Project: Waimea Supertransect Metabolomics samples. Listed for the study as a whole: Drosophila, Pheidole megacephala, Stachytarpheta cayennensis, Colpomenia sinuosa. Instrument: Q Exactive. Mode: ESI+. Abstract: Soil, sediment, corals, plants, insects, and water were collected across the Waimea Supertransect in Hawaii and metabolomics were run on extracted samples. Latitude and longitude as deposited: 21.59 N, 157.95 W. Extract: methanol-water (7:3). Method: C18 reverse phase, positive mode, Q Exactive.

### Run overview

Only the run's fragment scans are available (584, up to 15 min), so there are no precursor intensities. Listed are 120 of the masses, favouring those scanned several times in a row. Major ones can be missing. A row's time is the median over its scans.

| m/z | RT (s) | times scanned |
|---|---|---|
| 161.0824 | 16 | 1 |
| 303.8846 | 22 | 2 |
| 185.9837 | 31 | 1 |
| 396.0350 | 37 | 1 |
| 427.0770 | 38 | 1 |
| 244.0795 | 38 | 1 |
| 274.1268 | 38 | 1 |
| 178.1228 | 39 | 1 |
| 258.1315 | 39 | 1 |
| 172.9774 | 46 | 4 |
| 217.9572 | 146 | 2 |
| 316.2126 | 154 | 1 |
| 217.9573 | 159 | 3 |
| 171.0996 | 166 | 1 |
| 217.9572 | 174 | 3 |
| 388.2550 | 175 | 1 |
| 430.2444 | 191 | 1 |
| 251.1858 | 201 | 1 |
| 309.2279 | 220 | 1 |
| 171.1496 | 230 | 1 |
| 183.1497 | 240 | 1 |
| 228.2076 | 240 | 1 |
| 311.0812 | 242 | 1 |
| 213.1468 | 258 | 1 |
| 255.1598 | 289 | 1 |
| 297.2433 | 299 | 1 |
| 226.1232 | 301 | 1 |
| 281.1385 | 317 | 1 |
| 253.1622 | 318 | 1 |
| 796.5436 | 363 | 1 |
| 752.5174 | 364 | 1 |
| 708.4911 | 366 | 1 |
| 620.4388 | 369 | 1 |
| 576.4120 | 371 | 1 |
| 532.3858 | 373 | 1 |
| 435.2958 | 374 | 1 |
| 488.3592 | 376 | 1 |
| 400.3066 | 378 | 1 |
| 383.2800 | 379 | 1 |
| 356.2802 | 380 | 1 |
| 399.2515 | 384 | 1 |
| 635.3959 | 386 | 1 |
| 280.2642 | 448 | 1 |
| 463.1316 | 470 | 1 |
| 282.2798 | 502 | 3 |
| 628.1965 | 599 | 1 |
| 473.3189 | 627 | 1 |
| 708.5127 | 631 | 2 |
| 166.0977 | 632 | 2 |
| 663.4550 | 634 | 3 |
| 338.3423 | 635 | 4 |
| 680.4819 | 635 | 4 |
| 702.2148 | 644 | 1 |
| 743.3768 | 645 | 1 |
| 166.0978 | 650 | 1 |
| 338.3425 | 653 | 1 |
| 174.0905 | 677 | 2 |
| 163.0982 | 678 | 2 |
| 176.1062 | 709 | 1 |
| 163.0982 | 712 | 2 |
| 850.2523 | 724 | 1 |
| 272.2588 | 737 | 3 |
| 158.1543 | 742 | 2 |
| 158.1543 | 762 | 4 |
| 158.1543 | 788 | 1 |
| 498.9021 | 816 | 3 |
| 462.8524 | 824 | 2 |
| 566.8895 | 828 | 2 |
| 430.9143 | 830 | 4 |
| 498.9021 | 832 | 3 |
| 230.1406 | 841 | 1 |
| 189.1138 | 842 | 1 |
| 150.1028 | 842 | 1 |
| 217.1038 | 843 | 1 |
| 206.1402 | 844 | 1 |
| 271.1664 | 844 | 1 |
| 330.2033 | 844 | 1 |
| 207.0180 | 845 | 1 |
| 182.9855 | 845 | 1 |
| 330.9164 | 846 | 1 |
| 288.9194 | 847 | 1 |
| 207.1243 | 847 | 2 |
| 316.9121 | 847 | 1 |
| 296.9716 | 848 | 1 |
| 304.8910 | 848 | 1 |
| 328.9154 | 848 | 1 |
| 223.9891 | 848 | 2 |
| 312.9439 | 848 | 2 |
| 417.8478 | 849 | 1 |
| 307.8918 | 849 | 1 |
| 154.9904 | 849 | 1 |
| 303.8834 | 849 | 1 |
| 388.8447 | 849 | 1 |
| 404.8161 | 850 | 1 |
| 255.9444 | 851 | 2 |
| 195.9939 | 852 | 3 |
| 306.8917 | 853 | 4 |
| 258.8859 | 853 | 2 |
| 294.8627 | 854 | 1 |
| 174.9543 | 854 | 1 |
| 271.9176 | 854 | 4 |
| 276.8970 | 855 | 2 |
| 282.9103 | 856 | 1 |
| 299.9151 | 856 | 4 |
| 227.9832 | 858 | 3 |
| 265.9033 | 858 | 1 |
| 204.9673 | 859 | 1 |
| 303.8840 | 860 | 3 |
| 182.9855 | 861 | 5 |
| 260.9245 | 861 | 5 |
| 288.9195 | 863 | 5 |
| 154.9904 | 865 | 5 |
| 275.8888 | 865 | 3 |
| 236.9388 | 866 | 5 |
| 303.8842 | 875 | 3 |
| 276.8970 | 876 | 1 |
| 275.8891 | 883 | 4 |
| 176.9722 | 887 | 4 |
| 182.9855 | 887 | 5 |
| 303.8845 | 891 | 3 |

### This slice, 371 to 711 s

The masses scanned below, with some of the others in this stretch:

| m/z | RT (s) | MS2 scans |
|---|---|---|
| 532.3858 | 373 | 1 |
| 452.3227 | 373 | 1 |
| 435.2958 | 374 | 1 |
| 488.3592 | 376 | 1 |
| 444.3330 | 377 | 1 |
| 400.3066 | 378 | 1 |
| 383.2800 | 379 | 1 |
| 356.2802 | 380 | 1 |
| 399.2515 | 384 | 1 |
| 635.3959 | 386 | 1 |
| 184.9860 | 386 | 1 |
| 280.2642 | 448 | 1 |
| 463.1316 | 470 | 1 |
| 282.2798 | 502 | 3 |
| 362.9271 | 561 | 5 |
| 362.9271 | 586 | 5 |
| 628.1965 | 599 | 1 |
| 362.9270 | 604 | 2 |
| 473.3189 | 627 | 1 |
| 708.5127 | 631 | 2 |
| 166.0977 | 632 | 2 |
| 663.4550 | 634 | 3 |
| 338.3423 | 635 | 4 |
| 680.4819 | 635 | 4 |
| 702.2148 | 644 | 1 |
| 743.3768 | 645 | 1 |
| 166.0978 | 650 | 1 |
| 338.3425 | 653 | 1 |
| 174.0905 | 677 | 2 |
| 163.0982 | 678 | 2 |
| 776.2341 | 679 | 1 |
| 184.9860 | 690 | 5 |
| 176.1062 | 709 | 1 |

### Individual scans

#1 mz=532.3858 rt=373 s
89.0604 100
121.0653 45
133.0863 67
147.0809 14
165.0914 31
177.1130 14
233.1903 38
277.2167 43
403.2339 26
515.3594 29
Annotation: Likely CC(C)(C)CC(C)(C)c1ccc(OCCOCCOCCOCCOCCOCCOCCO)cc1 (C28H50O8, [M+NH4]+). Estimated probability 0.74.
Structure candidates for C28H50O8 [M+NH4]+, most likely first:
CC(C)(C)CC(C)(C)c1ccc(OCCOCCOCCOCCOCCOCCOCCO)cc1: 0.74
not listed: 0.26
Fragment ions:
121.0653 = C8H9O+
147.0809 = C10H11O+
165.0914 = C10H13O2+
233.1903 = C16H25O+
277.2167 = C18H29O2+
403.2339 = C20H35O8+
515.3594 = C28H51O8+ loss of NH3

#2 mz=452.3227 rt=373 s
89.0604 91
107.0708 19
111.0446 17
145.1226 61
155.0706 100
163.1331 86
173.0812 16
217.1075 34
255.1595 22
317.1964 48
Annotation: Likely Bis[2-(2-butoxyethoxy)ethyl] hexandioate, CCCCOCCOCCOC(=O)CCCCC(=O)OCCOCCOCCCC (C22H42O8, [M+NH4]+). Estimated probability 0.71.
Structure candidates for C22H42O8 [M+NH4]+, most likely first:
Bis[2-(2-butoxyethoxy)ethyl] hexandioate, CCCCOCCOCCOC(=O)CCCCC(=O)OCCOCCOCCCC: 0.71
bis[2-(2-butoxyethoxy)ethyl] 2-propylpropanedioate, CCCCOCCOCCOC(=O)C(CCC)C(=O)OCCOCCOCCCC: 0.03
not listed: 0.26
Fragment ions:
89.0604 = C4H9O2+
107.0708 = C4H11O3+
111.0446 = C6H7O2+
145.1226 = C8H17O2+
155.0706 = C8H11O3+
163.1331 = C8H19O3+
173.0812 = C8H13O4+
217.1075 = C10H17O5+

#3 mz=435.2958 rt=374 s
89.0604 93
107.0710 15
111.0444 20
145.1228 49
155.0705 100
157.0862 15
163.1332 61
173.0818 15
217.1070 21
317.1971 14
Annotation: Appears at about the same time as scan 2, and together they fit one molecule, C22H42O8, as [M+NH4]+ there and [M+H]+ here. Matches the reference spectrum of Bis[2-(2-butoxyethoxy)ethyl] hexandioate. Formula C22H42O8, ion [M+H]+, structure CCCCOCCOCCOC(=O)CCCCC(=O)OCCOCCOCCCC.
Fragment ions:
89.0604 = C4H9O2+
107.0710 = C4H11O3+
111.0444 = C6H7O2+
145.1228 = C8H17O2+
155.0705 = C8H11O3+
157.0862 = C8H13O3+
163.1332 = C8H19O3+
173.0818 = C8H13O4+
217.1070 = C10H17O5+
317.1971 = C16H29O6+

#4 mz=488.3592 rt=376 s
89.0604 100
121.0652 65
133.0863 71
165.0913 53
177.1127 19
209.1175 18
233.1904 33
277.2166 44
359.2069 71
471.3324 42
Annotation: Likely CC(C)(C)CC(C)(C)c1ccc(OCCOCCOCCOCCOCCOCCO)cc1 (C26H46O7, [M+NH4]+). Estimated probability 0.78. Class: Benzene and substituted derivatives.
Structure candidates for C26H46O7 [M+NH4]+, most likely first:
CC(C)(C)CC(C)(C)c1ccc(OCCOCCOCCOCCOCCOCCO)cc1: 0.78
not listed: 0.22
Fragment ions:
121.0652 = C8H9O+
165.0913 = C10H13O2+
209.1175 = C12H17O3+
233.1904 = C16H25O+
359.2069 = C18H31O7+
471.3324 = C26H47O7+ loss of NH3

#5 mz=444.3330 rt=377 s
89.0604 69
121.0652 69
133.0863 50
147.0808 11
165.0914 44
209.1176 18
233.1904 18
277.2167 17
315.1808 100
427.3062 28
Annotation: Likely CC(C)(C)CC(C)(C)c1ccc(OCCOCCOCCOCCOCCO)cc1 (C24H42O6, [M+NH4]+). Estimated probability 0.77. Class: Benzene and substituted derivatives.
Structure candidates for C24H42O6 [M+NH4]+, most likely first:
CC(C)(C)CC(C)(C)c1ccc(OCCOCCOCCOCCOCCO)cc1: 0.77
not listed: 0.23
Fragment ions:
121.0652 = C8H9O+
147.0808 = C10H11O+
165.0914 = C10H13O2+
209.1176 = C12H17O3+
233.1904 = C16H25O+
315.1808 = C16H27O6+
427.3062 = C24H43O6+ loss of NH3

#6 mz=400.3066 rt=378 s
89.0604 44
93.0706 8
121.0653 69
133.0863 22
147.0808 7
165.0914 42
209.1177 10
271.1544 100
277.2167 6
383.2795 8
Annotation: Likely Triton X-45(n=4), CC(C)(C)CC(C)(C)c1ccc(OCCOCCOCCOCCO)cc1 (C22H38O5, [M+NH4]+). Estimated probability 0.79.
Structure candidates for C22H38O5 [M+NH4]+, most likely first:
Triton X-45(n=4), CC(C)(C)CC(C)(C)c1ccc(OCCOCCOCCOCCO)cc1: 0.79
not listed: 0.21
Fragment ions:
93.0706 = C7H9+
121.0653 = C8H9O+
147.0808 = C10H11O+
165.0914 = C10H13O2+
209.1177 = C12H17O3+
271.1544 = C14H23O5+
383.2795 = C22H39O5+ loss of NH3

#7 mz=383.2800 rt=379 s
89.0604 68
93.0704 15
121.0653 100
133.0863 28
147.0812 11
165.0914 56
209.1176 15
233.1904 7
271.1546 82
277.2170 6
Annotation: Appears at about the same time as scan 6, and the two masses fit one molecule, C22H38O5, as [M+NH4]+ there and [M+H]+ here. Likely Triton X-45(n=4), CC(C)(C)CC(C)(C)c1ccc(OCCOCCOCCOCCO)cc1 (C22H38O5, [M+H]+). Estimated probability 0.76.
Structure candidates for C22H38O5 [M+H]+, most likely first:
Triton X-45(n=4), CC(C)(C)CC(C)(C)c1ccc(OCCOCCOCCOCCO)cc1: 0.76
not listed: 0.24
Fragment ions:
93.0704 = C7H9+
121.0653 = C8H9O+
147.0812 = C10H11O+
165.0914 = C10H13O2+
209.1176 = C12H17O3+
233.1904 = C16H25O+
271.1546 = C14H23O5+
277.2170 = C18H29O2+

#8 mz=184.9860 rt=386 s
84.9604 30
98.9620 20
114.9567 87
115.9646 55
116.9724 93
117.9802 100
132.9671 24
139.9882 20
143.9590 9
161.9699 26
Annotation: Reads as inorganic or metal-containing ion. Estimated probability 0.80.

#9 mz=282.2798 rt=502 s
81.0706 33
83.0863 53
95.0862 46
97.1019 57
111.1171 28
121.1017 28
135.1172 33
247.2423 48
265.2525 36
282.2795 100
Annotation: Tentatively the lipid FA 18:1 amide (C18H35NO, [M+H]+). Estimated probability 0.52.
Fragment ions:
81.0706 = C6H9+
83.0863 = C6H11+
95.0862 = C7H11+
97.1019 = C7H13+
111.1171 = C8H15+
121.1017 = C9H13+
135.1172 = C10H15+
247.2423 = C18H31+ loss of H2O + NH3
265.2525 = C18H33O+ loss of NH3
282.2795 = C18H36NO+ (precursor)

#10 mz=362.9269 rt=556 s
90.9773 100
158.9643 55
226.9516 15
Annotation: Reads as salt cluster ion. Estimated probability 0.94.

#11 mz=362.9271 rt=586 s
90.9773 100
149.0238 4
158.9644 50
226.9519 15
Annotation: Reads as salt cluster ion. Estimated probability 0.94.

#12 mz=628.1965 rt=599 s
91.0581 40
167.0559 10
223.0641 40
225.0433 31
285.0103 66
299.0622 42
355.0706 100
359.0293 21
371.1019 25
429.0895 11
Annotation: Reads as siloxane background ion. Estimated probability 0.95.

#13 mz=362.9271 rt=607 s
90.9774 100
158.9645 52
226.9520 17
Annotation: Reads as salt cluster ion. Estimated probability 0.94.

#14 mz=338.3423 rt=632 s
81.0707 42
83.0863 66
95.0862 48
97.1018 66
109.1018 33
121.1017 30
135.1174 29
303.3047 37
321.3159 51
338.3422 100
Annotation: Likely formula C22H43NO ([M+H]+, ion C22H44NO+). Estimated probability 0.98. Class: Fatty Acyls.
Fragment ions:
81.0707 = C6H9+
83.0863 = C6H11+
95.0862 = C7H11+
97.1018 = C7H13+
109.1018 = C8H13+
121.1017 = C9H13+
135.1174 = C10H15+
303.3047 = C22H39+ loss of H2O + NH3
321.3159 = C22H41O+ loss of NH3
338.3422 = C22H44NO+ (precursor)

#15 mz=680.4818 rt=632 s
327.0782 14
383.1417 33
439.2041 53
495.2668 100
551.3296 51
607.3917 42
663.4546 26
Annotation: Likely Tris(2,4-di-tert-butylphenyl)phosphate, CC(C)(C)c1ccc(OP(=O)(Oc2ccc(C(C)(C)C)cc2C(C)(C)C)Oc2ccc(C(C)(C)C)cc2C(C)(C)C)c(C(C)(C)C)c1 (C42H63O4P, [M+NH4]+). Estimated probability 0.84. Class: Organic phosphoric acids and derivatives.
Structure candidates for C42H63O4P [M+NH4]+, most likely first:
Tris(2,4-di-tert-butylphenyl)phosphate, CC(C)(C)c1ccc(OP(=O)(Oc2ccc(C(C)(C)C)cc2C(C)(C)C)Oc2ccc(C(C)(C)C)cc2C(C)(C)C)c(C(C)(C)C)c1: 0.84
not listed: 0.16
Fragment ions:
327.0782 = C18H16O4P+
383.1417 = C22H24O4P+
439.2041 = C26H32O4P+
495.2668 = C30H40O4P+
551.3296 = C34H48O4P+
607.3917 = C38H56O4P+ loss of C4H11N
663.4546 = C42H64O4P+ loss of NH3

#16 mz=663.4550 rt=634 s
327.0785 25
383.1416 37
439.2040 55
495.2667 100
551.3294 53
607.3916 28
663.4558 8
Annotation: Comes out with scan 15, and the two masses fit one molecule, C42H63O4P, as [M+NH4]+ there and [M+H]+ here. Tris(2,4-di-tert-butylphenyl)phosphate, C42H63O4P, [M+H]+, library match (level 2). SMILES CC(C)(C)c1ccc(OP(=O)(Oc2ccc(C(C)(C)C)cc2C(C)(C)C)Oc2ccc(C(C)(C)C)cc2C(C)(C)C)c(C(C)(C)C)c1. Compound class: Organic phosphoric acids and derivatives.
Fragment ions:
383.1416 = C22H24O4P+
439.2040 = C26H32O4P+
495.2667 = C30H40O4P+
551.3294 = C34H48O4P+
607.3916 = C38H56O4P+ loss of C4H8
663.4558 = C42H64O4P+ (precursor)

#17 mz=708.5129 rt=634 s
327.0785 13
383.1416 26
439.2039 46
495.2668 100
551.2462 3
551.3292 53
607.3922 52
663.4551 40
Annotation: Precursor loses C2H7N to 663.4551. Ranked ion formulas (unconfirmed): C44H71NO4P+ 0.13.

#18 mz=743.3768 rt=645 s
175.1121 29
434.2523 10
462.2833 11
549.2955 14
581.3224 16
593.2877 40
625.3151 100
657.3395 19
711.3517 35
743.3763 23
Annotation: Precursor loses CH4O to 711.3517, C6H10O5 to 581.3224. Ranked ion formulas (unconfirmed): C39H55N2O12+ 0.16.

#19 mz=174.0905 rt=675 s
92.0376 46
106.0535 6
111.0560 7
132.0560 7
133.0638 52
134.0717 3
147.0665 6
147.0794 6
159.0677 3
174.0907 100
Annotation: Precursor loses HCN to 147.0794.

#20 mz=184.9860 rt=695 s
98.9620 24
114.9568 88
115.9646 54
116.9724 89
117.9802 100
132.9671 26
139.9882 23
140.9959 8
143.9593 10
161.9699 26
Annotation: Reads as inorganic or metal-containing ion. Estimated probability 0.80.

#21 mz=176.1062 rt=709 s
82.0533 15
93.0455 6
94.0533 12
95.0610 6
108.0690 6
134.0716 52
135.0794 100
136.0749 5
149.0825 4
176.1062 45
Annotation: Unassigned.

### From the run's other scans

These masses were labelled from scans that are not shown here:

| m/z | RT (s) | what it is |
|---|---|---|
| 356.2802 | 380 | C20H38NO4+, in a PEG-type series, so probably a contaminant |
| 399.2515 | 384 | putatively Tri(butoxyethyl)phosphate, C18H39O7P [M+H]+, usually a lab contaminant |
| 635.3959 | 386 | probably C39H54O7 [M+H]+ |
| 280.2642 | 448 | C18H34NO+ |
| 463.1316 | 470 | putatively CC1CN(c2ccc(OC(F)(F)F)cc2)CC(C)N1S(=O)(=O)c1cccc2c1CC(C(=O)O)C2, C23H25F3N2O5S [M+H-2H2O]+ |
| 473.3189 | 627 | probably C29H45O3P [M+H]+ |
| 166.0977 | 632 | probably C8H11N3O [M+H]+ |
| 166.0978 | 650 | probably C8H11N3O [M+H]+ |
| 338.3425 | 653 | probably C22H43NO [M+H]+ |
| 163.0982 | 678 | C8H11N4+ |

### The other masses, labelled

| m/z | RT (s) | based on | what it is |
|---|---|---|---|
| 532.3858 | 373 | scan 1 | likely CC(C)(C)CC(C)(C)c1ccc(OCCOCCOCCOCCOCCOCCOCCO)cc1, C28H50O8 [M+NH4]+, usually a lab contaminant |
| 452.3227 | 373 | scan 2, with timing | probably [M+NH4]+ of the molecule that gives 435.2958 (putatively Bis[2-(2-butoxyethoxy)ethyl] hexandioate), usually a lab contaminant |
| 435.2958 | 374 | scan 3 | putatively Bis[2-(2-butoxyethoxy)ethyl] hexandioate, C22H42O8 [M+H]+, usually a lab contaminant |
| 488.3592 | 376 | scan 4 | likely CC(C)(C)CC(C)(C)c1ccc(OCCOCCOCCOCCOCCOCCO)cc1, C26H46O7 [M+NH4]+, usually a lab contaminant |
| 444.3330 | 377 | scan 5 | likely CC(C)(C)CC(C)(C)c1ccc(OCCOCCOCCOCCOCCO)cc1, C24H42O6 [M+NH4]+, usually a lab contaminant |
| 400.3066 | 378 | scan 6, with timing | probably [M+NH4]+ of the molecule that gives 383.2800 (likely Triton X-45(n=4)), usually a lab contaminant |
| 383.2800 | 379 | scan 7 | likely Triton X-45(n=4), C22H38O5 [M+H]+, usually a lab contaminant |
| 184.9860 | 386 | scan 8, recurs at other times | probably an inorganic or metal-containing ion (perhaps background, or a peak's tail) |
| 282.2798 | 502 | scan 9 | tentatively FA 18:1 amide, C18H35NO [M+H]+, usually a lab contaminant |
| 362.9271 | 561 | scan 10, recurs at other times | probably a salt cluster ion (perhaps background, or a peak's tail) |
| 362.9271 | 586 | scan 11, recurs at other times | probably a salt cluster ion (perhaps background, or a peak's tail) |
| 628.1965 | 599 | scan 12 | probably a siloxane background ion |
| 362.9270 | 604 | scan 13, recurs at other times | probably a salt cluster ion (perhaps background, or a peak's tail) |
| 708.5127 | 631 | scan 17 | no label |
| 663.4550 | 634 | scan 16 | putatively Tris(2,4-di-tert-butylphenyl)phosphate, C42H63O4P [M+H]+, usually a lab contaminant |
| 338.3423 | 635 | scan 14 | probably C22H43NO [M+H]+ |
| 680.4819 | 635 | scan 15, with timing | probably [M+NH4]+ of the molecule that gives 663.4550 (putatively Tris(2,4-di-tert-butylphenyl)phosphate), usually a lab contaminant |
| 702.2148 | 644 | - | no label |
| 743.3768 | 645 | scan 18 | no label |
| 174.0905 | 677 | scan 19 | no label |
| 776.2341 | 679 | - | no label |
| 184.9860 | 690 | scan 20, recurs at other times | probably an inorganic or metal-containing ion (perhaps background, or a peak's tail) |
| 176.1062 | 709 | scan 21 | no label |

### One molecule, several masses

- At 374 s, 2 masses probably come from one molecule, putatively Bis[2-(2-butoxyethoxy)ethyl] hexandioate (C22H42O8), usually a lab contaminant: 435.2958 [M+H]+ and 452.3227 [M+NH4]+.
- At 379 s, 2 masses probably come from one molecule, likely Triton X-45(n=4) (C22H38O5), usually a lab contaminant: 383.2800 [M+H]+ and 400.3066 [M+NH4]+.
- At 634 s, 2 masses probably come from one molecule, putatively Tris(2,4-di-tert-butylphenyl)phosphate (C42H63O4P), usually a lab contaminant: 663.4550 [M+H]+ and 680.4819 [M+NH4]+.